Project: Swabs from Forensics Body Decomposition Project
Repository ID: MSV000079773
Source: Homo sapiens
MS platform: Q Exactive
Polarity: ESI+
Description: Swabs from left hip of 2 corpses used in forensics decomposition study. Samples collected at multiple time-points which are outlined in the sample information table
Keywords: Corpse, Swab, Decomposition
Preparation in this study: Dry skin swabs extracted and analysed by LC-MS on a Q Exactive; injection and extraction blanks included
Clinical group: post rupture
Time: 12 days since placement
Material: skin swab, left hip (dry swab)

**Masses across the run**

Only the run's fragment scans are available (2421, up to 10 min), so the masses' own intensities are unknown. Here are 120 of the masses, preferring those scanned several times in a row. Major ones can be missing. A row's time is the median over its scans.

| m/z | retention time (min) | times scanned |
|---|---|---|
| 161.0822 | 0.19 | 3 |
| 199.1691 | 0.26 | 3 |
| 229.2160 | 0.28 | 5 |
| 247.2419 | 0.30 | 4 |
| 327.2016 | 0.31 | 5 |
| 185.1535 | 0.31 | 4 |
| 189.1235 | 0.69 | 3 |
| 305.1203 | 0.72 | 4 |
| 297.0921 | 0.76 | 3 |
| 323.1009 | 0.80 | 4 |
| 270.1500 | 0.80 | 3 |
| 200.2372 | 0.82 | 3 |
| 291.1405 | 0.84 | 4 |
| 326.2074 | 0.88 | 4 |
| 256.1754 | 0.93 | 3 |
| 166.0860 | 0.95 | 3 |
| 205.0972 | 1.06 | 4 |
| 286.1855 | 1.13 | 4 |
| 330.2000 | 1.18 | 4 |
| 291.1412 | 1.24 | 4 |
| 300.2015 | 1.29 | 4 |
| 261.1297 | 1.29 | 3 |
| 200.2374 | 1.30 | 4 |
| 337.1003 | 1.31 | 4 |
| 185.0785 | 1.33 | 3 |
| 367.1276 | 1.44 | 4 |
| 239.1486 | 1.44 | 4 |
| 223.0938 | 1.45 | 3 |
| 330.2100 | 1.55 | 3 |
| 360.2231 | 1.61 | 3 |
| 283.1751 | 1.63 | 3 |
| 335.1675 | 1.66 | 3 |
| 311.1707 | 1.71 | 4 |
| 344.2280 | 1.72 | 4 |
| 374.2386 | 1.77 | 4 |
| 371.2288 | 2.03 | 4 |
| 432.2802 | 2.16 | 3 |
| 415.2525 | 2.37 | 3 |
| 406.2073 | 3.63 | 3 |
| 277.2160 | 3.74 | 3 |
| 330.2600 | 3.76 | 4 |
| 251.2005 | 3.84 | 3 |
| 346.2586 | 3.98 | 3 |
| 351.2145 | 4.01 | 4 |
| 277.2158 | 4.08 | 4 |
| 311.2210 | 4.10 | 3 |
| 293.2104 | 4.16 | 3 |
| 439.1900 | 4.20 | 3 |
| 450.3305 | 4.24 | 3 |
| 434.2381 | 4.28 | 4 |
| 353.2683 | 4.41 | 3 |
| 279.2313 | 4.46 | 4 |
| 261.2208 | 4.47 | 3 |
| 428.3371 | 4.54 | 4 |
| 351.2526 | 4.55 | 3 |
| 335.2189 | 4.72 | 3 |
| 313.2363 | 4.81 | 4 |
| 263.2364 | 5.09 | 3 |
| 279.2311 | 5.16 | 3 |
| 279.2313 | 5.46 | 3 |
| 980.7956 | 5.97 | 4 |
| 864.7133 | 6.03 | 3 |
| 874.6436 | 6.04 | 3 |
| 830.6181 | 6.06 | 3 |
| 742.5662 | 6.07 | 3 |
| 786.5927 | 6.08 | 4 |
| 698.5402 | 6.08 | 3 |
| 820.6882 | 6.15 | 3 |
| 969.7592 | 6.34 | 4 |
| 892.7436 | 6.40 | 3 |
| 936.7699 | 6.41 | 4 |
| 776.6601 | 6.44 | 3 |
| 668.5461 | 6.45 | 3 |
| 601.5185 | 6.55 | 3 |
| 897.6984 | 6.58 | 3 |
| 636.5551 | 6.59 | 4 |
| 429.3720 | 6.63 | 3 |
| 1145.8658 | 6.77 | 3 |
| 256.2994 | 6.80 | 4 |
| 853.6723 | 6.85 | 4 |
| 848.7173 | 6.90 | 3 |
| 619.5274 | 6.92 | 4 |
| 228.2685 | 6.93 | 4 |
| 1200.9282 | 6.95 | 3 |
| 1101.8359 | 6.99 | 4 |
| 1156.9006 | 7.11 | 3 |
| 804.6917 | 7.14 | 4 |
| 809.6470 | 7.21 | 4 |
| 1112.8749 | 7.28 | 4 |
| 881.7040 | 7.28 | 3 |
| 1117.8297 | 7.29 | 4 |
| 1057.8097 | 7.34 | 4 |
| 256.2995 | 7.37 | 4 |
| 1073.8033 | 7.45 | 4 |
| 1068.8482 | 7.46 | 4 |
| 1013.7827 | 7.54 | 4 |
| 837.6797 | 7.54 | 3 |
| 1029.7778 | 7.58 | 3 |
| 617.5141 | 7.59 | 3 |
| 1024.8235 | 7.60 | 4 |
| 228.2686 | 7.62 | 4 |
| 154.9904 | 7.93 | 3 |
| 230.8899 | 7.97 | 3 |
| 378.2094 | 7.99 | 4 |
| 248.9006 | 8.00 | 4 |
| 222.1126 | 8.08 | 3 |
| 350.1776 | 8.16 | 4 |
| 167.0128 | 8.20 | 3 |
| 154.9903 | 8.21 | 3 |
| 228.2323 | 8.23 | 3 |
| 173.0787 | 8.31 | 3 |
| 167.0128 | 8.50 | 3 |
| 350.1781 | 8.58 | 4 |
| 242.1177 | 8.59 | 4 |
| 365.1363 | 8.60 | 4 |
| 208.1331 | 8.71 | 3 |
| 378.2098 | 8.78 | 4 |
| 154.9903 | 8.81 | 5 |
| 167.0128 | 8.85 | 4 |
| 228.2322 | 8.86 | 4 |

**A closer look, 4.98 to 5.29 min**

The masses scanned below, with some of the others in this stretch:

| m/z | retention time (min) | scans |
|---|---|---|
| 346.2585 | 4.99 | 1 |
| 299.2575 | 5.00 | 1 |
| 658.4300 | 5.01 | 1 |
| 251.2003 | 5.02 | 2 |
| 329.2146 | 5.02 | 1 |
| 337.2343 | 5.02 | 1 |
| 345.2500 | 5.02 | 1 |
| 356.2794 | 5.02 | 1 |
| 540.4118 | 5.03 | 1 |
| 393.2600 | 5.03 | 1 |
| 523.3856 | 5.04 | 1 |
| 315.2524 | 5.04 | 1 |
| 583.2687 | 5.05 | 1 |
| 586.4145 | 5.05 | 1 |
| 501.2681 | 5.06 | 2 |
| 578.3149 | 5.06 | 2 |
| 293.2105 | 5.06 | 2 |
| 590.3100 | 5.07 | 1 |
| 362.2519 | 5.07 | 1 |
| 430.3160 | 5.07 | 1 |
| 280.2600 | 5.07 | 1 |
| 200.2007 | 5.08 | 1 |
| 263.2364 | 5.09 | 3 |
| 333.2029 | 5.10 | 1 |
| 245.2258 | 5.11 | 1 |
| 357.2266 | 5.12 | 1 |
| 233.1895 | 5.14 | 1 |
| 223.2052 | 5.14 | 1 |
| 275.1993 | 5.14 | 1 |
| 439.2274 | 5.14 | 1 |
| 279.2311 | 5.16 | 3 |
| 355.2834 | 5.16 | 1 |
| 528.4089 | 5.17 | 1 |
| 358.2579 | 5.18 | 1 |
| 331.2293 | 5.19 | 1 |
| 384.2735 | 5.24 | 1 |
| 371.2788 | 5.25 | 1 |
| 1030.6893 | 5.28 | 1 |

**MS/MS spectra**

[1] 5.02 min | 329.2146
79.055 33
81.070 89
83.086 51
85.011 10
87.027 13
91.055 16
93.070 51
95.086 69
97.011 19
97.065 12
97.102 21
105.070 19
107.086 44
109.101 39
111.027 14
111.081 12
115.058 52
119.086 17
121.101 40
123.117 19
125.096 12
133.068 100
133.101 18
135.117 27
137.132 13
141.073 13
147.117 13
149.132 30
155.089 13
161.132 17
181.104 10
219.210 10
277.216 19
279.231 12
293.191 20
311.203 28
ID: Low-mass fragments fit 149.132 C11H17+, 137.132 C10H17+, 135.117 C10H15+, 123.117 C9H15+, 119.086 C9H11+, 109.101 C8H13+, 107.086 C8H11+, 105.070 C8H9+, 97.102 C7H13+, 97.065 C6H9O+, 95.086 C7H11+, 93.070 C7H9+, 91.055 C7H7+, 83.086 C6H11+, 81.070 C6H9+, 79.055 C6H7+. Commonly read as 91.055 (benzyl or tropylium), though other structures fit. Candidate ion formulas, none certain: C18H33O3S+, score 0.41.

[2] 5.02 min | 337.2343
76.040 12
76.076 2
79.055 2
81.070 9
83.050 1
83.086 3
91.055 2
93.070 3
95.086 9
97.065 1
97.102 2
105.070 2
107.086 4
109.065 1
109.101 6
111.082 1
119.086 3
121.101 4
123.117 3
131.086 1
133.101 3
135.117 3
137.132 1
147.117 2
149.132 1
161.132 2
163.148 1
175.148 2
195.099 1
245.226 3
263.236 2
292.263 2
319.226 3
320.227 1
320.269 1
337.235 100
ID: Likely formula C18H34O4 ([M+Na]+, ion C18H34NaO4+). Another ion of the same compound would help confirm this.
Fragment ions: 337.235 precursor; 319.226 C18H32NaO3+ loss of H2O; 263.236 C16H32NaO+ loss of C2H2O3; 245.226 C18H29+; 195.099 C9H16NaO3+; 175.148 C13H19+; 163.148 C12H19+; 161.132 C12H17+; 149.132 C11H17+; 147.117 C11H15+; 137.132 C10H17+; 135.117 C10H15+; 131.086 C10H11+; 123.117 C9H15+; 119.086 C9H11+; 109.101 C8H13+; 109.065 C7H9O+; 107.086 C8H11+; 105.070 C8H9+; 97.102 C7H13+; 97.065 C6H9O+; 95.086 C7H11+; 93.070 C7H9+; 91.055 C7H7+; 83.086 C6H11+; 83.050 C5H7O+; 81.070 C6H9+; 79.055 C6H7+

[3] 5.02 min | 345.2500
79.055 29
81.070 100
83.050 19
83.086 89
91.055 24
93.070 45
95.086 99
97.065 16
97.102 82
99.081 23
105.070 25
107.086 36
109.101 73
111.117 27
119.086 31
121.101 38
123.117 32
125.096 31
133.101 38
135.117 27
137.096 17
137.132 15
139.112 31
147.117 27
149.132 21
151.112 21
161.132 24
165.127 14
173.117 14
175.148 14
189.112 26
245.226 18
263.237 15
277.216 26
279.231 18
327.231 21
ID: Low-mass fragments fit 161.132 C12H17+, 149.132 C11H17+, 147.117 C11H15+, 137.132 C10H17+, 135.117 C10H15+, 123.117 C9H15+, 119.086 C9H11+, 111.117 C8H15+, 109.101 C8H13+, 107.086 C8H11+, 105.070 C8H9+, 99.081 C6H11O+, 97.102 C7H13+, 97.065 C6H9O+, 95.086 C7H11+, 93.070 C7H9+, 91.055 C7H7+, 83.086 C6H11+, 83.050 C5H7O+, 81.070 C6H9+, 79.055 C6H7+. Commonly read as 91.055 (benzyl or tropylium), though other structures fit. Candidate ion formulas, none certain: C16H33N4O4+, score 0.18.

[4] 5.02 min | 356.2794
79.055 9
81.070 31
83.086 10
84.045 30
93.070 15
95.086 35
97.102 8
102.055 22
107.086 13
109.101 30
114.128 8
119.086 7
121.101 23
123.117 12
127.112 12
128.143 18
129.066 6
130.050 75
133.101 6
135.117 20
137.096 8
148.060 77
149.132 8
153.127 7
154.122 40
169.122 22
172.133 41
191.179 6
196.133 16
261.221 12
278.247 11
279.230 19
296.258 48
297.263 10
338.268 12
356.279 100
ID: Likely formula C20H37NO4 ([M+H]+, ion C20H38NO4+).
Ranked candidates for C20H37NO4 [M+H]+: CCCCCCCCCCCCC=CCNC(CCC(=O)O)C(=O)O (in silico) 12%; none of these 88%
Fragment ions: 356.279 precursor; 338.268 C20H36NO3+ loss of H2O; 296.258 C18H34NO2+ loss of C2H4O2; 278.247 C18H32NO+ loss of C2H6O3; 261.221 C18H29O+; 196.133 C11H18NO2+; 191.179 C14H23+; 172.133 C9H18NO2+; 169.122 C10H17O2+; 154.122 C9H16NO+; 153.127 C10H17O+; 149.132 C11H17+; 148.060 C5H10NO4+; 137.096 C9H13O+; 135.117 C10H15+; 130.050 C5H8NO3+; 128.143 C8H18N+; 127.112 C8H15O+; 123.117 C9H15+; 119.086 C9H11+; 114.128 C7H16N+; 109.101 C8H13+; 107.086 C8H11+; 102.055 C4H8NO2+; 97.102 C7H13+; 95.086 C7H11+; 93.070 C7H9+; 84.045 C4H6NO+; 83.086 C6H11+; 81.070 C6H9+; 79.055 C6H7+

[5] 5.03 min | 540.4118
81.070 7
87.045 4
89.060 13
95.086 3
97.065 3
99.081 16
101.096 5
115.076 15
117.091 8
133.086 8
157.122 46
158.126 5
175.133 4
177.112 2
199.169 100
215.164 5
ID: Tentative composition C27H58NO9+.
Ranked candidates for C27H54O9 [M+NH4]+: CCCCCCCCCC(=O)OCCOCCOCCOCCOCCOCCOCCOC(C)C 33%; none of these 67%
Fragment ions: 215.164 C12H23O3+; 199.169 C12H23O2+; 157.122 C9H17O2+; 117.091 C6H13O2+; 115.076 C6H11O2+; 101.096 C6H13O+; 99.081 C6H11O+; 89.060 C4H9O2+; 81.070 C6H9+

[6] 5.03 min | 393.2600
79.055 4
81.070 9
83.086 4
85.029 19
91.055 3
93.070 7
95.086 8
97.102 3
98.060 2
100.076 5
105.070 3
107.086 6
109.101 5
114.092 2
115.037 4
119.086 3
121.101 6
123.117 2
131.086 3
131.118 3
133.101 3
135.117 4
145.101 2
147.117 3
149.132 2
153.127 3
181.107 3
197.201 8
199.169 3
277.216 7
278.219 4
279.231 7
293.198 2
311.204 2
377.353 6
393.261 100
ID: Low-mass fragments fit 149.132 C11H17+, 147.117 C11H15+, 145.101 C11H13+, 135.117 C10H15+, 131.086 C10H11+, 123.117 C9H15+, 119.086 C9H11+, 114.092 C6H12NO+, 109.101 C8H13+, 107.086 C8H11+, 105.070 C8H9+, 100.076 C5H10NO+, 98.060 C5H8NO+, 97.102 C7H13+, 95.086 C7H11+, 93.070 C7H9+, 91.055 C7H7+, 85.029 C4H5O2+, 83.086 C6H11+, 81.070 C6H9+, 79.055 C6H7+. Commonly read as 91.055 (benzyl or tropylium), though other structures fit.

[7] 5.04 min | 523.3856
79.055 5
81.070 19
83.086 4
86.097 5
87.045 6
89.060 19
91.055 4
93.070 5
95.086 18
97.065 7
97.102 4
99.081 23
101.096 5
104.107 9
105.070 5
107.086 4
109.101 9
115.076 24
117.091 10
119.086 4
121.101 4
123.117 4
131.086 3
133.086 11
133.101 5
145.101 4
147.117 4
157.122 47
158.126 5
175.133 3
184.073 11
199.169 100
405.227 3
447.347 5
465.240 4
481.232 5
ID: Low-mass fragments fit 117.091 C6H13O2+, 115.076 C6H11O2+, 109.101 C8H13+, 104.107 C5H14NO+, 101.096 C6H13O+, 99.081 C6H11O+, 97.065 C6H9O+, 95.086 C7H11+, 93.070 C7H9+, 89.060 C4H9O2+, 87.045 C4H7O2+, 86.097 C5H12N+, 81.070 C6H9+. Commonly read as 89.060 (polyethylene glycol unit), though other structures fit.

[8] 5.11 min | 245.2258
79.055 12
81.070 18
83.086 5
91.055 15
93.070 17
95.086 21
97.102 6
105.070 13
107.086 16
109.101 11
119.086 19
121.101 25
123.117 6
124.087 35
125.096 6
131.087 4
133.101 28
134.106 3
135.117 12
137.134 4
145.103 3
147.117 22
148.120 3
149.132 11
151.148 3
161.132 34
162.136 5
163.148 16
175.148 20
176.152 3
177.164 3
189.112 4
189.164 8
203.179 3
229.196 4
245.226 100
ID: Ion formula C18H29+; adduct and structure open.
Ranked candidates for C18H30O [M+H-H2O]+: octadeca-7,9,12,15-tetraen-6-ol, CCC=CCC=CCC=CC=CC(O)CCCCC 5%; none of these 95%
Fragment ions: 245.226 precursor; 229.196 C17H25+ loss of CH4; 203.179 C15H23+ loss of C3H6; 189.164 C14H21+ loss of C4H8; 177.164 C13H21+ loss of C5H8; 175.148 C13H19+ loss of C5H10; 163.148 C12H19+ loss of C6H10; 161.132 C12H17+ loss of C6H12; 151.148 C11H19+ loss of C7H10; 149.132 C11H17+ loss of C7H12; 147.117 C11H15+ loss of C7H14; 135.117 C10H15+; 123.117 C9H15+; 119.086 C9H11+; 109.101 C8H13+; 107.086 C8H11+; 105.070 C8H9+; 97.102 C7H13+; 95.086 C7H11+; 93.070 C7H9+; 91.055 C7H7+; 83.086 C6H11+; 81.070 C6H9+; 79.055 C6H7+

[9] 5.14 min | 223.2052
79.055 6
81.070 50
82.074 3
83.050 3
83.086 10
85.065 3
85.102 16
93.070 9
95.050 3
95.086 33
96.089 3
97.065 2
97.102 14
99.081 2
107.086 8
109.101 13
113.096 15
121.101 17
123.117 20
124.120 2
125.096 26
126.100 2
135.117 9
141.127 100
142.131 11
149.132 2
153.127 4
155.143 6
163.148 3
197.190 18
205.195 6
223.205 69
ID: Ion formula C15H27O+; adduct and structure open.
Fragment ions: 223.205 precursor; 205.195 C15H25+ loss of H2O; 197.190 C13H25O+ loss of C2H2; 155.143 C10H19O+ loss of C5H8; 153.127 C10H17O+ loss of C5H10; 141.127 C9H17O+ loss of C6H10; 135.117 C10H15+ loss of C5H12O; 125.096 C8H13O+ loss of C7H14; 123.117 C9H15+; 113.096 C7H13O+; 109.101 C8H13+; 107.086 C8H11+; 97.102 C7H13+; 95.086 C7H11+; 93.070 C7H9+; 85.102 C6H13+; 83.086 C6H11+; 81.070 C6H9+; 79.055 C6H7+

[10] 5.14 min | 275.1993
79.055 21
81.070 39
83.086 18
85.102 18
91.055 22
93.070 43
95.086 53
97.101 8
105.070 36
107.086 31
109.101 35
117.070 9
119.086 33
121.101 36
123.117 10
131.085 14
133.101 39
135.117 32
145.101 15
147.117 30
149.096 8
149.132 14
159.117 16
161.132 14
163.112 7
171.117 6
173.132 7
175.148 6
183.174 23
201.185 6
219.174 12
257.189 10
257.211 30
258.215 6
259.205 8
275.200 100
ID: Ion formula C18H27O2+; adduct and structure open. Class: Fatty Acyls.
Fragment ions: 275.200 precursor; 219.174 C15H23O+ loss of C3H4O; 183.174 C12H23O+ loss of C6H4O; 175.148 C13H19+; 173.132 C13H17+; 171.117 C13H15+; 163.112 C11H15O+; 161.132 C12H17+; 159.117 C12H15+; 149.132 C11H17+; 149.096 C10H13O+; 147.117 C11H15+; 145.101 C11H13+; 135.117 C10H15+; 131.085 C10H11+; 123.117 C9H15+; 119.086 C9H11+; 117.070 C9H9+; 109.101 C8H13+; 107.086 C8H11+; 105.070 C8H9+; 97.101 C7H13+; 95.086 C7H11+; 93.070 C7H9+; 91.055 C7H7+; 85.102 C6H13+; 83.086 C6H11+; 81.070 C6H9+; 79.055 C6H7+

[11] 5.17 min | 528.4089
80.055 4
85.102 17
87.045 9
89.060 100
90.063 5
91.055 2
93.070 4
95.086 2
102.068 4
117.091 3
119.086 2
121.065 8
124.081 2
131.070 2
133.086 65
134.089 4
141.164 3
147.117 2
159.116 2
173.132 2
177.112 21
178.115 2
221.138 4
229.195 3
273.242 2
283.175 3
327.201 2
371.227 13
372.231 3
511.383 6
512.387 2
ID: Likely formula C26H54O9 ([M+NH4]+, ion C26H58NO9+). Class: Organooxygen compounds.
Ranked candidates for C26H54O9 [M+NH4]+: CCCCCCCCCCOCCOCCOCCOCCOCCOCCOCCOCCO 46%; CC(C)CCCCCCCOCCOCCOCCOCCOCCOCCOCCOCCO 5%; none of these 49%
Fragment ions: 511.383 C26H55O9+ loss of NH3; 371.227 C16H35O9+; 177.112 C8H17O4+; 121.065 C8H9O+; 89.060 C4H9O2+; 87.045 C4H7O2+; 85.102 C6H13+

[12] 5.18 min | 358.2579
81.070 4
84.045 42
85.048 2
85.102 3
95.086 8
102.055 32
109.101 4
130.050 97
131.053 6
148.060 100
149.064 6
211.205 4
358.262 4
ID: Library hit: CCCCCCCCCCCCCC(=O)NC(CCC(=O)O)C(=O)O; C19H35NO5; [M+H]+. Branching and double-bond position are not determined by this spectrum.
Fragment ions: 358.262 precursor; 211.205 C14H27O+; 148.060 C5H10NO4+; 130.050 C5H8NO3+; 109.101 C8H13+; 102.055 C4H8NO2+; 95.086 C7H11+; 85.102 C6H13+; 84.045 C4H6NO+; 81.070 C6H9+

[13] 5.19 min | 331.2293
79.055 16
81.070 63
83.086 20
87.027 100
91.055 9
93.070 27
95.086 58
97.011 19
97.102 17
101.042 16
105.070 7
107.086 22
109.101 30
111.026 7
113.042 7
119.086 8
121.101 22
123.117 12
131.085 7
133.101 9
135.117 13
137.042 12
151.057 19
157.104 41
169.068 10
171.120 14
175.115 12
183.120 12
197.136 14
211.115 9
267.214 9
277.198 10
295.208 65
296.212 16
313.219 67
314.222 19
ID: Formula only (level 4): ion C18H35O3S+; adduct uncertain.
Fragment ions: 313.219 C18H33O2S+ loss of H2O; 295.208 C18H31OS+ loss of 2 H2O; 277.198 C18H29S+ loss of 3 H2O; 267.214 C17H31S+ loss of CH2O2 + H2O; 197.136 C12H21S+; 183.120 C11H19S+; 175.115 C9H19OS+; 171.120 C10H19S+; 169.068 C9H13OS+; 157.104 C9H17S+; 151.057 C9H11S+; 137.042 C8H9S+; 135.117 C10H15+; 131.085 C10H11+; 123.117 C9H15+; 119.086 C9H11+; 113.042 C6H9S+; 111.026 C6H7S+; 109.101 C8H13+; 107.086 C8H11+; 105.070 C8H9+; 101.042 C5H9S+; 97.102 C7H13+; 97.011 C5H5S+; 95.086 C7H11+; 93.070 C7H9+; 91.055 C7H7+; 87.027 C4H7S+; 83.086 C6H11+; 81.070 C6H9+; 79.055 C6H7+

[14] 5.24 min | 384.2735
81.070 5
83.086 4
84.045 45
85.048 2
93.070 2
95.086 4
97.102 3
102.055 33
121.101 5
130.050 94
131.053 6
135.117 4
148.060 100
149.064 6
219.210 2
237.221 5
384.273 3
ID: FA 16:1 amide of glutamic acid, C21H37NO5, [M+H]+ (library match). Double-bond position and branching are not determined. Belongs to N-acyl amide.
Fragment ions: 384.273 precursor; 237.221 C16H29O+; 219.210 C16H27+; 148.060 C5H10NO4+; 135.117 C10H15+; 130.050 C5H8NO3+; 102.055 C4H8NO2+; 97.102 C7H13+; 95.086 C7H11+; 93.070 C7H9+; 84.045 C4H6NO+; 83.086 C6H11+; 81.070 C6H9+

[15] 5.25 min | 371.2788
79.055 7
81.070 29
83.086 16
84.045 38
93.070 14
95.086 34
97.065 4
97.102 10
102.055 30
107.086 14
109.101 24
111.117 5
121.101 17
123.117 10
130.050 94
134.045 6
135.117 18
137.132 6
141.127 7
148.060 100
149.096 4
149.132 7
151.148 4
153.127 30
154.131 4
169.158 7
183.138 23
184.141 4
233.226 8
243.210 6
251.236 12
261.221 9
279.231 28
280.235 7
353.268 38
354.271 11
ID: Likely formula C21H38O5 ([M+H]+, ion C21H39O5+).
Fragment ions: 353.268 C21H37O4+ loss of H2O; 279.231 C18H31O2+ loss of C3H8O3; 261.221 C18H29O+; 251.236 C17H31O+; 243.210 C18H27+; 233.226 C17H29+; 183.138 C11H19O2+; 169.158 C11H21O+; 153.127 C10H17O+; 151.148 C11H19+; 149.132 C11H17+; 141.127 C9H17O+; 137.132 C10H17+; 135.117 C10H15+; 123.117 C9H15+; 111.117 C8H15+; 109.101 C8H13+; 107.086 C8H11+; 97.102 C7H13+; 95.086 C7H11+; 93.070 C7H9+; 83.086 C6H11+; 81.070 C6H9+; 79.055 C6H7+

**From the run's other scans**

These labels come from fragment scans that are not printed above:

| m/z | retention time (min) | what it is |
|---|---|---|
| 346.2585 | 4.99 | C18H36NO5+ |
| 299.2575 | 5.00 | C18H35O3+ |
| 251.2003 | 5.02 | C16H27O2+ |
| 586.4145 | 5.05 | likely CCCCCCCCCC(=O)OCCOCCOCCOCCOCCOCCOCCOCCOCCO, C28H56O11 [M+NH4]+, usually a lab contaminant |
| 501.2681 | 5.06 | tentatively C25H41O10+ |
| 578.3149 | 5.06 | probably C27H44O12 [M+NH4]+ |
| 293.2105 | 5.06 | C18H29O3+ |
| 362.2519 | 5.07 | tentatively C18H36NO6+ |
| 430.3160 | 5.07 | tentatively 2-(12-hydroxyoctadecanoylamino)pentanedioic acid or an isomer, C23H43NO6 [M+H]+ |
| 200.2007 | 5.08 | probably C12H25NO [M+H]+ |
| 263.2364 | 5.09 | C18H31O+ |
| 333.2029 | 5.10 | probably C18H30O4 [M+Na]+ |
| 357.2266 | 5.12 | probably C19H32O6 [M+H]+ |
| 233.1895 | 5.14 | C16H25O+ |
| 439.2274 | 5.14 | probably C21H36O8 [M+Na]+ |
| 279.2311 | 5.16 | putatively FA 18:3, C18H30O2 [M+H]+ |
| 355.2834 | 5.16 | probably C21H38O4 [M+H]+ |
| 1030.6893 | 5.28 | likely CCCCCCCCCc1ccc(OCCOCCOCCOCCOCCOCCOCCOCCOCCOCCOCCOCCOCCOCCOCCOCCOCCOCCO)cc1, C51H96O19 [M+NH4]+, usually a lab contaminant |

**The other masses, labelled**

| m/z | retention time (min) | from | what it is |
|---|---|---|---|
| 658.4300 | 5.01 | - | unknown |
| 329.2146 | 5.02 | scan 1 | unknown |
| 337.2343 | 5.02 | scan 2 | probably C18H34O4 [M+Na]+ |
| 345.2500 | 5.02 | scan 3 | unknown |
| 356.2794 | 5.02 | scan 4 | probably C20H37NO4 [M+H]+ |
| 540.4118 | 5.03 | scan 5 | tentatively C27H58NO9+ |
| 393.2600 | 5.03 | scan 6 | unknown |
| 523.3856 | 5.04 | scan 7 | unknown |
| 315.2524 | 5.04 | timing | probably [M+H]+ of the molecule that gives 337.2343 (C18H34O4) |
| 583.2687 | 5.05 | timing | probably [M+Na]+ of the molecule that gives 578.3149 (C27H44O12) |
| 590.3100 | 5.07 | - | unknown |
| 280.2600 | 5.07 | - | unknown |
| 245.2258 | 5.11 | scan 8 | C18H29+ |
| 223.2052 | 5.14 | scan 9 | C15H27O+ |
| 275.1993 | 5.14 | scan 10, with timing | probably [M+H-2H2O]+ of the molecule that gives 333.2029 (C18H30O4) |
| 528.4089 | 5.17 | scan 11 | probably C26H54O9 [M+NH4]+ |
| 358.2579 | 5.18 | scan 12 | putatively CCCCCCCCCCCCCC(=O)NC(CCC(=O)O)C(=O)O or an isomer, C19H35NO5 [M+H]+ |
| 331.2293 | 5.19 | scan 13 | C18H35O3S+ |
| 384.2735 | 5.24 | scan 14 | putatively FA 16:1 amide of glutamic acid, C21H37NO5 [M+H]+ |
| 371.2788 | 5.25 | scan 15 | probably C21H38O5 [M+H]+ |

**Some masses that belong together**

- At 5.02 min, 2 masses probably come from one molecule, C18H34O4: 337.2343 [M+Na]+ and 315.2524 [M+H]+.
- At 5.06 min, 2 masses probably come from one molecule, C27H44O12: 578.3149 [M+NH4]+ and 583.2687 [M+Na]+.
- At 5.10 min, 2 masses probably come from one molecule, C18H30O4: 333.2029 [M+Na]+ and 275.1993 [M+H-2H2O]+.